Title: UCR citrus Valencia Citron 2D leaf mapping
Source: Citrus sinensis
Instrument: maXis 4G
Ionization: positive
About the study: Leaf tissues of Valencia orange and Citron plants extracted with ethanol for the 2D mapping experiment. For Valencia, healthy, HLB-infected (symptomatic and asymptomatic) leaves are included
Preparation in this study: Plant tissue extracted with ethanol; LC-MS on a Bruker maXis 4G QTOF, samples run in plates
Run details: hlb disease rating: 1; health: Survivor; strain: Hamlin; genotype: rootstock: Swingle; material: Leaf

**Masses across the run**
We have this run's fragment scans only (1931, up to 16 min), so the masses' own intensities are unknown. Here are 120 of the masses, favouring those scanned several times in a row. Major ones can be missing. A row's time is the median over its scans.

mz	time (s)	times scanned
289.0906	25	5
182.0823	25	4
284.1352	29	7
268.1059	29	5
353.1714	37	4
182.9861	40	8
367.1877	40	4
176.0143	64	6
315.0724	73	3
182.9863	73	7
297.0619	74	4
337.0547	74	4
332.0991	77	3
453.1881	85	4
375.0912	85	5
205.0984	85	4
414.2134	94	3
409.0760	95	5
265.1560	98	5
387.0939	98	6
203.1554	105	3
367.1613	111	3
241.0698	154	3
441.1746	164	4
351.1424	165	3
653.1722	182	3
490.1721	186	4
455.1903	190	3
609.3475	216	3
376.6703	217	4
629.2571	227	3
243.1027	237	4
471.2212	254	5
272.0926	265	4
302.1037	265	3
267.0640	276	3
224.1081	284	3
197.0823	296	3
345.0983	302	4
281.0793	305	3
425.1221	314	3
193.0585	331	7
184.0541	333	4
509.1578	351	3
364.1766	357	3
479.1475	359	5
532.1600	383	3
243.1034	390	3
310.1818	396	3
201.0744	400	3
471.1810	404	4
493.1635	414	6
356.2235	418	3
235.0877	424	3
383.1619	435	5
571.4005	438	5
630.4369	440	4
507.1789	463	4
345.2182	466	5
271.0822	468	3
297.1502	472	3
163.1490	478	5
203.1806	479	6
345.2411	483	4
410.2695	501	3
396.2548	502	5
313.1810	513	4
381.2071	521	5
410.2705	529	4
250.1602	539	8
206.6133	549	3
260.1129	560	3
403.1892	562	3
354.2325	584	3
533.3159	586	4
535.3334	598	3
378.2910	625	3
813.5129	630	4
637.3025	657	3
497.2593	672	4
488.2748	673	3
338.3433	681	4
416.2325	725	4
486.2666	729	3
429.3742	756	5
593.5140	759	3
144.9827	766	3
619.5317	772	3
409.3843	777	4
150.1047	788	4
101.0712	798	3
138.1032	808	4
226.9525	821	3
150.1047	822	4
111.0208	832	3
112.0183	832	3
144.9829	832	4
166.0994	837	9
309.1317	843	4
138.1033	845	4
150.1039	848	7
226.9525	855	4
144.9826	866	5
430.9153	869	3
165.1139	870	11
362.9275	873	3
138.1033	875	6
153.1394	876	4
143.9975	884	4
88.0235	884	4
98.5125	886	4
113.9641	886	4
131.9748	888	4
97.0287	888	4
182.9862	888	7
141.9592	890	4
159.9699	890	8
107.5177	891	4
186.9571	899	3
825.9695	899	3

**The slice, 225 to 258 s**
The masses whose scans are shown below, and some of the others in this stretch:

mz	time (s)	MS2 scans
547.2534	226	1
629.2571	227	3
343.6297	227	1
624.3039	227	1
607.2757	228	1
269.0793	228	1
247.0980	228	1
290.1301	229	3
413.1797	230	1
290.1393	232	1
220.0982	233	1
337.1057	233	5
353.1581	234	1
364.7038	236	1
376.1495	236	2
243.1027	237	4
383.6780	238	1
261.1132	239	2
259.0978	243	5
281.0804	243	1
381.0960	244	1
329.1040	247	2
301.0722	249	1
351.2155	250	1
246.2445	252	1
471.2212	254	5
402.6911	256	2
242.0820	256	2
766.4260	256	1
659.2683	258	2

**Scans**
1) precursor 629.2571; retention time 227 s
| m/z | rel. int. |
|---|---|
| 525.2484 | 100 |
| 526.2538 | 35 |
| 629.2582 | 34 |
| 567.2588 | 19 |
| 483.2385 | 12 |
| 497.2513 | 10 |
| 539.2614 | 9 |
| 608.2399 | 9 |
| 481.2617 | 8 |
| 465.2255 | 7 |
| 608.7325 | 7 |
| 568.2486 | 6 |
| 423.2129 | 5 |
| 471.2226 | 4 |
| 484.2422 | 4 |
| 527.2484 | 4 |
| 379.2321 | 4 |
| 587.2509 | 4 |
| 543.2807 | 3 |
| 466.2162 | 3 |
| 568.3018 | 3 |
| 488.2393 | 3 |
C31H42NaO12+; most likely C31H42O12 as [M+Na]+. No structure assigned. Estimated probability 0.89.

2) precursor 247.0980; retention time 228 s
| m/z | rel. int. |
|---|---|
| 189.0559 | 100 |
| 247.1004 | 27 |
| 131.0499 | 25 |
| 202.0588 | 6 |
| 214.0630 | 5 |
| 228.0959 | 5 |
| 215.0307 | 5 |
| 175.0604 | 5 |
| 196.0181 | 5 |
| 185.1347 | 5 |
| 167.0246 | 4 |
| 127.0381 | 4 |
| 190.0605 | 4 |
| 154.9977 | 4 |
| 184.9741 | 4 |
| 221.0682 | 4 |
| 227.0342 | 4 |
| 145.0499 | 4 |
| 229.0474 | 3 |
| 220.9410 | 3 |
C14H15O4+; most likely C14H14O4 as [M+H]+. No structure assigned. A better scan would help confirm this. Estimated probability 0.81.
Ranked candidates for C14H14O4 [M+H]+:
Diallyl phthalate, C=CCOC(=O)c1ccccc1C(=O)OCC=C (0.18)
7-methoxy-8-(3-oxobutyl)chromen-2-one, COc1ccc2ccc(=O)oc2c1CCC(C)=O (0.07)
8-methoxy-3-methylidene-4-(2-oxopropyl)-4H-chromen-2-one, C=C1C(=O)Oc2c(OC)cccc2C1CC(C)=O (0.03)
none of these (0.72)

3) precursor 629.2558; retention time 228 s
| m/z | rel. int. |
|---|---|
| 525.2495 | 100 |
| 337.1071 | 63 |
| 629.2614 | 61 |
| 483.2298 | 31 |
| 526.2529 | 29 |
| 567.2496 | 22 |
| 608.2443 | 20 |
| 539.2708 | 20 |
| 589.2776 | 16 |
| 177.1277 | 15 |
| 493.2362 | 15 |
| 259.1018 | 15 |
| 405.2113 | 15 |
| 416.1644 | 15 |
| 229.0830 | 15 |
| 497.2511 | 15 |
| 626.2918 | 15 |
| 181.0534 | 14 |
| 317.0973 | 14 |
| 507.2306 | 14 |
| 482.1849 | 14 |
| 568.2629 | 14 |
Ion formula probably C31H42NaO12+. Estimated probability 0.59.

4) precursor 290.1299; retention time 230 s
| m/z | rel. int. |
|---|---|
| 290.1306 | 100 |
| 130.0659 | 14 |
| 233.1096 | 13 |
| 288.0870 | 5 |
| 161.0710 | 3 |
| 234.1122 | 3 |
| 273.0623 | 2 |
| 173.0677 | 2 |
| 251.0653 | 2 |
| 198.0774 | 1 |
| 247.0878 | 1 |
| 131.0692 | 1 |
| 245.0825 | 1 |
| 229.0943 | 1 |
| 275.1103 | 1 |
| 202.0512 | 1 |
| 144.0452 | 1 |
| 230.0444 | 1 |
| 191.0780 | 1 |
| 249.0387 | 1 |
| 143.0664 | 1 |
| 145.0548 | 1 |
C18H16N3O+; most likely C18H15N3O as [M+H]+. No structure assigned. A better scan would help confirm this. Estimated probability 0.75.
Ranked candidates for C18H15N3O [M+H]+:
O=C1Nc2ccccc2C12NCCc1c2[nH]c2ccccc12 (0.15)
O=C1Nc2ccccc2C12NCCc1[nH]c3ccccc3c12 (0.03)
none of these (0.82)

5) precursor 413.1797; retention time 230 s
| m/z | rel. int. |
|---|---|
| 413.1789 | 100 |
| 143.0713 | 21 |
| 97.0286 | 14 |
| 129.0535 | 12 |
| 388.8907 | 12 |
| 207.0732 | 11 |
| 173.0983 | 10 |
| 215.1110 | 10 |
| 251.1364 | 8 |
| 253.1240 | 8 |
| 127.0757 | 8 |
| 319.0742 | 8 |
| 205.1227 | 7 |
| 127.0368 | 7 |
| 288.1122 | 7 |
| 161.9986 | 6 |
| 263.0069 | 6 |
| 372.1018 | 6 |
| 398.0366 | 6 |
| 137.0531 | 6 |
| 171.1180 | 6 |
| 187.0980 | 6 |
Ion formula probably C20H29O9+. A better scan would help confirm this.

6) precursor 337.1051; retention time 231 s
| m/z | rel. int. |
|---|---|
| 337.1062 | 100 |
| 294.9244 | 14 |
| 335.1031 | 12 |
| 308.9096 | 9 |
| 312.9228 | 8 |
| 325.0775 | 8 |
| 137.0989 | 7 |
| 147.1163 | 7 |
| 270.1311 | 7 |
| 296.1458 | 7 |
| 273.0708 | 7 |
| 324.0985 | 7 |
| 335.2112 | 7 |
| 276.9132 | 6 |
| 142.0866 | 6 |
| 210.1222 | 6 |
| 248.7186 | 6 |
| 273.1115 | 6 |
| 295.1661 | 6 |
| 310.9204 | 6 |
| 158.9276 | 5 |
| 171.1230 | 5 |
Ion formula probably C20H17O5+. A better scan would help confirm this.

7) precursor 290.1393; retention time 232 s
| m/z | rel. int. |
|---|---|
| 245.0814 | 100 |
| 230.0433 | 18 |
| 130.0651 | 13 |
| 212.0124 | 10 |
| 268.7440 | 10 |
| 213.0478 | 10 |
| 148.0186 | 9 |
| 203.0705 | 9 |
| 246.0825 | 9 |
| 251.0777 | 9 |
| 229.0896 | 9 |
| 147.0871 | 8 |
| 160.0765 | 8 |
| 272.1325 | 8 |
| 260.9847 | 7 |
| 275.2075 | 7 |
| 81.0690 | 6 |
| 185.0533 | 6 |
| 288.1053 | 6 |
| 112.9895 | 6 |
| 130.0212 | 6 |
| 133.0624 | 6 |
Precursor loses C2H7N to 245.0814. Ion formula probably C16H20NO4+. Estimated probability 0.67.

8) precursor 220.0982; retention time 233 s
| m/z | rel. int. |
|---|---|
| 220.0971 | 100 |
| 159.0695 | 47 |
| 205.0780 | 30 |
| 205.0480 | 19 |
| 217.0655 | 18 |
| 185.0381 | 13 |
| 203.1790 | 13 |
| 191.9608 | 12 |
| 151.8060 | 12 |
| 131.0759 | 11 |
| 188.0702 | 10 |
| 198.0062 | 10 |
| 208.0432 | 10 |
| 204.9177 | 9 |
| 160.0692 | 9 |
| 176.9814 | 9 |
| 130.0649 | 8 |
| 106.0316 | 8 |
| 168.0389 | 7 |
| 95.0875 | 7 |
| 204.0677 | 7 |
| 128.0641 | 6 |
Ion formula probably C12H14NO3+.

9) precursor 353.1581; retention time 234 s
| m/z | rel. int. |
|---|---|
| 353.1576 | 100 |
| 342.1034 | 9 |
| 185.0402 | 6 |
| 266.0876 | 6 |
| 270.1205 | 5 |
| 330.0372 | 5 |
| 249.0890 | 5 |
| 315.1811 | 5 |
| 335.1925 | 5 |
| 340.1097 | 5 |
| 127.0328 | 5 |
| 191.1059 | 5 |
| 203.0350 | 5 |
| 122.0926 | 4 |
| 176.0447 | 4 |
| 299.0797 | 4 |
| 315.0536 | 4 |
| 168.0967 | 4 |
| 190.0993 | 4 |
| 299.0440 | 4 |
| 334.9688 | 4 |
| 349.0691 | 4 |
Precursor loses C6H10O5 to 191.1059. Ion formula probably C16H26NaO7+. A better scan would help confirm this.

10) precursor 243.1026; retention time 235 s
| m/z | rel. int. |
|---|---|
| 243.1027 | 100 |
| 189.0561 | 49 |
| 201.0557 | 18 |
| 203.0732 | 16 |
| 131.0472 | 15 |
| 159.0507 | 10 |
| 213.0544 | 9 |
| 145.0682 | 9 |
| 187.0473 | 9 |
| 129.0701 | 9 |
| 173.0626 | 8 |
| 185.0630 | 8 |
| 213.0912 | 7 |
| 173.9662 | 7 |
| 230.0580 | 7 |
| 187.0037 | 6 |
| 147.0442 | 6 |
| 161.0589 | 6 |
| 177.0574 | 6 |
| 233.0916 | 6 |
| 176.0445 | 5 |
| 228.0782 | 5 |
Precursor loses C3H6 to 201.0557. Composition C15H15O3+; not identified further.

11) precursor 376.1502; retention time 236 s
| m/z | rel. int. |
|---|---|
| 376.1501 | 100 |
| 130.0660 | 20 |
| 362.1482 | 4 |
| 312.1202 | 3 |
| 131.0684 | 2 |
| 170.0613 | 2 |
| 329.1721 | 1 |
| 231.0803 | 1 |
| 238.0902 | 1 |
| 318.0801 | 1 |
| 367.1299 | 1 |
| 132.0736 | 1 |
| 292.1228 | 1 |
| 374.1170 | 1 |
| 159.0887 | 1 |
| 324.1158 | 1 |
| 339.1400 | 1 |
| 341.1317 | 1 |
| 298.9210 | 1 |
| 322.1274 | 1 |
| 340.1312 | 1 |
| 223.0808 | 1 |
Ion formula probably C22H22N3OS+. A better scan would help confirm this. Estimated probability 0.70.

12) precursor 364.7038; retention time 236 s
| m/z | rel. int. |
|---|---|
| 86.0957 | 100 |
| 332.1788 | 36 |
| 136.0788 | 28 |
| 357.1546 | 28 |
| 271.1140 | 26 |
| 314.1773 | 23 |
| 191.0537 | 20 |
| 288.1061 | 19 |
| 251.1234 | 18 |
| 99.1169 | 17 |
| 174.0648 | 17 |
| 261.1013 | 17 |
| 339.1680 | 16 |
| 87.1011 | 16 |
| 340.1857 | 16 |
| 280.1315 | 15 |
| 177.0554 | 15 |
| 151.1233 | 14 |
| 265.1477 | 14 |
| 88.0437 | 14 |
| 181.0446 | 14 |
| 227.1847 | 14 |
Small ions: 99.1169 C7H15+, 86.0957 C5H12N+.

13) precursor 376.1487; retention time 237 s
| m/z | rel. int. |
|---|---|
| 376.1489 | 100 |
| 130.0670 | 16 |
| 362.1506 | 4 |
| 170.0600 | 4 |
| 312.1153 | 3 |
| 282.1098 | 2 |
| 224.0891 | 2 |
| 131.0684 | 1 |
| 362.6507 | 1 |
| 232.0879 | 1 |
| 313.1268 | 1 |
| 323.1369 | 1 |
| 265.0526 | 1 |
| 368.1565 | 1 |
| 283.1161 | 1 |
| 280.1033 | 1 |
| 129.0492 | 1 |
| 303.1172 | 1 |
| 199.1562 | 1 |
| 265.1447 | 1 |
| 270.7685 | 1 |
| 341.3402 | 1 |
Ion formula probably C22H22N3OS+. A better scan would help confirm this. Estimated probability 0.71.

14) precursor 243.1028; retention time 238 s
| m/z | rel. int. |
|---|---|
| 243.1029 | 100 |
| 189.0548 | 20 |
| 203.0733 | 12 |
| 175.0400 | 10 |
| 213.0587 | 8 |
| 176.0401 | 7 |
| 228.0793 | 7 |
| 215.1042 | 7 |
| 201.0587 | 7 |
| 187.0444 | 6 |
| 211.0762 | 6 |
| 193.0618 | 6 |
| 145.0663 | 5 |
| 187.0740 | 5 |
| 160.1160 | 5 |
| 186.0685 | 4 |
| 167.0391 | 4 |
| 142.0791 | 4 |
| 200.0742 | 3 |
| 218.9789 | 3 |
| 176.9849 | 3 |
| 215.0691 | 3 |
Precursor loses CH4O to 211.0762, C5H8 to 175.0400. Ion formula probably C15H15O3+.

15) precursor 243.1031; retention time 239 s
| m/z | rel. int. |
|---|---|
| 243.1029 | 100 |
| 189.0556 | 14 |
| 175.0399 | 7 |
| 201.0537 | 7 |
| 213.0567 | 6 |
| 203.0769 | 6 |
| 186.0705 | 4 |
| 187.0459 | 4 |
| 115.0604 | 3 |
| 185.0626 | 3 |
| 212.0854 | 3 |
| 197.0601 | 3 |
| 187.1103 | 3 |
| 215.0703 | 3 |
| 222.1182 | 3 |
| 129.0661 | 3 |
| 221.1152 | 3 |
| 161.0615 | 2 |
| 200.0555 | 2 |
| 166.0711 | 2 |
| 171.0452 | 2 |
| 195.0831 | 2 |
Precursor loses C5H8 to 175.0399. Ion formula probably C15H15O3+.

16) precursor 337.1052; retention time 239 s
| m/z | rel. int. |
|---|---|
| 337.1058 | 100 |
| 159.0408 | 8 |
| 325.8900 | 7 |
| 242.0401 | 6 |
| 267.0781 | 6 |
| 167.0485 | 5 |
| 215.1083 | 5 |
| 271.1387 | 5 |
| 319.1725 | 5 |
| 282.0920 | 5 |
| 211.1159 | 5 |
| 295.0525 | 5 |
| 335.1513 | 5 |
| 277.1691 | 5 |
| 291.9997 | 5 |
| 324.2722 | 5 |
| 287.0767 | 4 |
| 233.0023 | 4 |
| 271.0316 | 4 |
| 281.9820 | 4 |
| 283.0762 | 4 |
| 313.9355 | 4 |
Precursor loses 3 H2O to 283.0762. Ion formula probably C18H18NaO5+. A better scan would help confirm this.

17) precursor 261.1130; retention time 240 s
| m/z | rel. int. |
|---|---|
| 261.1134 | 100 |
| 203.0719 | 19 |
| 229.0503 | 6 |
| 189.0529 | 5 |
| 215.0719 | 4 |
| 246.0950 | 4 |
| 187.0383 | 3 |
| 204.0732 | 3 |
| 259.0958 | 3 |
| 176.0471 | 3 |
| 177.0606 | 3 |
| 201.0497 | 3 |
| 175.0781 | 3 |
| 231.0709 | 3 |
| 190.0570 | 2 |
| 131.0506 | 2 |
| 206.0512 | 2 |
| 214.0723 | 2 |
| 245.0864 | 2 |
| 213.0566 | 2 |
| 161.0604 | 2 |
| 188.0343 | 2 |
Precursor loses C2H6O to 215.0719. Ion formula probably C15H17O4+.

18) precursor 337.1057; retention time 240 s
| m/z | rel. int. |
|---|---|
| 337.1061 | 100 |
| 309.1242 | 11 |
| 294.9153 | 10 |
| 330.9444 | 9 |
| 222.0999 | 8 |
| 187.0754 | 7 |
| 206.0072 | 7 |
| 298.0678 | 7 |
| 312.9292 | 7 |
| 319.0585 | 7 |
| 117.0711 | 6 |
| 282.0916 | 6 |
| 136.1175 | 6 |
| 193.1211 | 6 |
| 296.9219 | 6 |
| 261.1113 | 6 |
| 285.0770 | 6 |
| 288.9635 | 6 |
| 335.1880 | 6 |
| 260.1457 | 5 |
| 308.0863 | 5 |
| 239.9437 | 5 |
Ion formula probably C18H18NaO5+. A better scan would help confirm this.

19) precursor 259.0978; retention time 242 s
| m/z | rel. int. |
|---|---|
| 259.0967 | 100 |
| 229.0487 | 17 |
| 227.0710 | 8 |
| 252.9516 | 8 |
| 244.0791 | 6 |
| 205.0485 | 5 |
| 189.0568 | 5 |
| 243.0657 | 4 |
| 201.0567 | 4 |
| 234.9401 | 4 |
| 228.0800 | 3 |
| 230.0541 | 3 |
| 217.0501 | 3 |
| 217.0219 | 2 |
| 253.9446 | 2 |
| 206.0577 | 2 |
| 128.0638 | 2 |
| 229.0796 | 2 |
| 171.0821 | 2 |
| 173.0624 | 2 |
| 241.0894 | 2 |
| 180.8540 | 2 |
Precursor loses H2O to 241.0894, CH4O to 227.0710. C15H15O4+; most likely C15H14O4 as [M+H]+. No structure assigned. Estimated probability 0.81.
Ranked candidates for C15H14O4 [M+H]+:
4-methoxy-8,8-dimethylpyrano[2,3-f]chromen-2-one, COc1cc(=O)oc2c3c(ccc12)OC(C)(C)C=C3 (0.14)
Xanthoxyletin, COc1c2c(cc3oc(=O)ccc13)OC(C)(C)C=C2 (0.11)
3-methoxy-8,8-dimethylpyrano[2,3-f]chromen-2-one, COc1cc2ccc3c(c2oc1=O)C=CC(C)(C)O3 (0.05)
5-Methoxyseselin, COc1cc2c(c3oc(=O)ccc13)C=CC(C)(C)O2 (0.05)
Alloxanthoxyletin, COc1cc2oc(=O)ccc2c2c1C=CC(C)(C)O2 (0.04)
none of these (0.61)

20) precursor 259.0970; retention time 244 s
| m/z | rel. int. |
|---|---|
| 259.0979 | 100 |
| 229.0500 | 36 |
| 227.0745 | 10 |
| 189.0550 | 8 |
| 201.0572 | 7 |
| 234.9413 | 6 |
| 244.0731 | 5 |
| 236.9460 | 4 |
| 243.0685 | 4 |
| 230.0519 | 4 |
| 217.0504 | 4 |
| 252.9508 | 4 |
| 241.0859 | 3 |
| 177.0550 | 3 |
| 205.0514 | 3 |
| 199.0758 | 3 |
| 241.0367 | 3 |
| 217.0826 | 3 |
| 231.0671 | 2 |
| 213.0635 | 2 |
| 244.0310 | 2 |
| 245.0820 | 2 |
Precursor loses C3H6 to 217.0504. C15H15O4+; most likely C15H14O4 as [M+H]+. No structure assigned. Estimated probability 0.87.
Ranked candidates for C15H14O4 [M+H]+:
Xanthoxyletin, COc1c2c(cc3oc(=O)ccc13)OC(C)(C)C=C2 (0.24)
5-Methoxyseselin, COc1cc2c(c3oc(=O)ccc13)C=CC(C)(C)O2 (0.07)
none of these (0.69)

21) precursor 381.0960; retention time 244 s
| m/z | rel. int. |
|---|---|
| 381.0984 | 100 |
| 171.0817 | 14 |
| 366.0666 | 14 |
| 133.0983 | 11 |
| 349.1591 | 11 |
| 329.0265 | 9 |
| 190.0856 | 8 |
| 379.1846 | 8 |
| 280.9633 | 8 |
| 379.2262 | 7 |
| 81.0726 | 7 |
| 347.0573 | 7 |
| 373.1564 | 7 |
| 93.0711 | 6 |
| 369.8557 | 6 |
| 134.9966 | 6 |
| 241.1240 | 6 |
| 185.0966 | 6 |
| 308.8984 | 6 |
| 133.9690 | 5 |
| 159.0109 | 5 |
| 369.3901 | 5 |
Ion formula probably C19H18NaO7+. A better scan would help confirm this.

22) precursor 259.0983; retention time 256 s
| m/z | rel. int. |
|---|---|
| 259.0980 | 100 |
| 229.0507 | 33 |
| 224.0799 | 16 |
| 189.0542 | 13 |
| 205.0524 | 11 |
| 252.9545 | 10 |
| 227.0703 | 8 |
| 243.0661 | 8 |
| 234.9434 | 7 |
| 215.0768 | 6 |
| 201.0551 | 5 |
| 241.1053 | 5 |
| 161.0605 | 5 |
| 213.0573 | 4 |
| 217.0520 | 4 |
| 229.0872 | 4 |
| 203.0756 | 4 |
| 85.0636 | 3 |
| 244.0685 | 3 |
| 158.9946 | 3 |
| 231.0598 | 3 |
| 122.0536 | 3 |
Precursor loses CH2O to 229.0872, C3H6 to 217.0520, C2H6O to 213.0573. Ion formula probably C15H15O4+. Estimated probability 0.86.
Ranked candidates for C15H14O4 [M+H]+:
5-Methoxyseselin, COc1cc2c(c3oc(=O)ccc13)C=CC(C)(C)O2 (0.07)
Alloxanthoxyletin, COc1cc2oc(=O)ccc2c2c1C=CC(C)(C)O2 (0.05)
Xanthoxyletin, COc1c2c(cc3oc(=O)ccc13)OC(C)(C)C=C2 (0.04)
none of these (0.84)

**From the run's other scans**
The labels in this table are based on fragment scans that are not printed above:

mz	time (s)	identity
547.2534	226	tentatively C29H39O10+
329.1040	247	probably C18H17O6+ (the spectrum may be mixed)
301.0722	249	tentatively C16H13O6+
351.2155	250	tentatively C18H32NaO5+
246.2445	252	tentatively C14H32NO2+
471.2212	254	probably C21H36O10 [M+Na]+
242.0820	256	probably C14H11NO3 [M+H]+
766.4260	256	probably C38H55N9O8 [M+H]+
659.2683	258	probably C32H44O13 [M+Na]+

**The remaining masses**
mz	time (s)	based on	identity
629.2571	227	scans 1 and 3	probably C31H42O12 [M+Na]+
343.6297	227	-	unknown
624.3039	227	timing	probably [M+NH4]+ of the molecule that gives 629.2571 (C31H42O12)
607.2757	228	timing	probably [M+H]+ of the molecule that gives 629.2571 (C31H42O12)
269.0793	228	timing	probably [M+Na]+ of the molecule that gives 247.0980 (C14H14O4)
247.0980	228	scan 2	probably C14H14O4 [M+H]+
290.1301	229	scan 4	probably C18H15N3O [M+H]+
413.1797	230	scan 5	tentatively C20H29O9+
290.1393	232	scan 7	tentatively C16H20NO4+
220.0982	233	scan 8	tentatively C12H14NO3+
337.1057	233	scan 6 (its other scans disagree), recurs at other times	tentatively C20H17O5+ (perhaps background, or a peak's tail)
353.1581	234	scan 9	tentatively C16H26NaO7+
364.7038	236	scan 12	unknown
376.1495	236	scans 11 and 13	tentatively C22H22N3OS+
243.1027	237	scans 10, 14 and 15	probably C15H15O3+
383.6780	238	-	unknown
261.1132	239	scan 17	tentatively C15H17O4+
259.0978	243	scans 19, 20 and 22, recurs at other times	probably C15H14O4 [M+H]+ (perhaps background, or a peak's tail)
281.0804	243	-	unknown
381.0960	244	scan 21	tentatively C19H18NaO7+
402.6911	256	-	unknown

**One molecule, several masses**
- At 227 s, 3 masses probably come from one molecule, C31H42O12: 629.2571 [M+Na]+, 607.2757 [M+H]+ and 624.3039 [M+NH4]+.
- At 228 s, 2 masses probably come from one molecule, C14H14O4: 247.0980 [M+H]+ and 269.0793 [M+Na]+.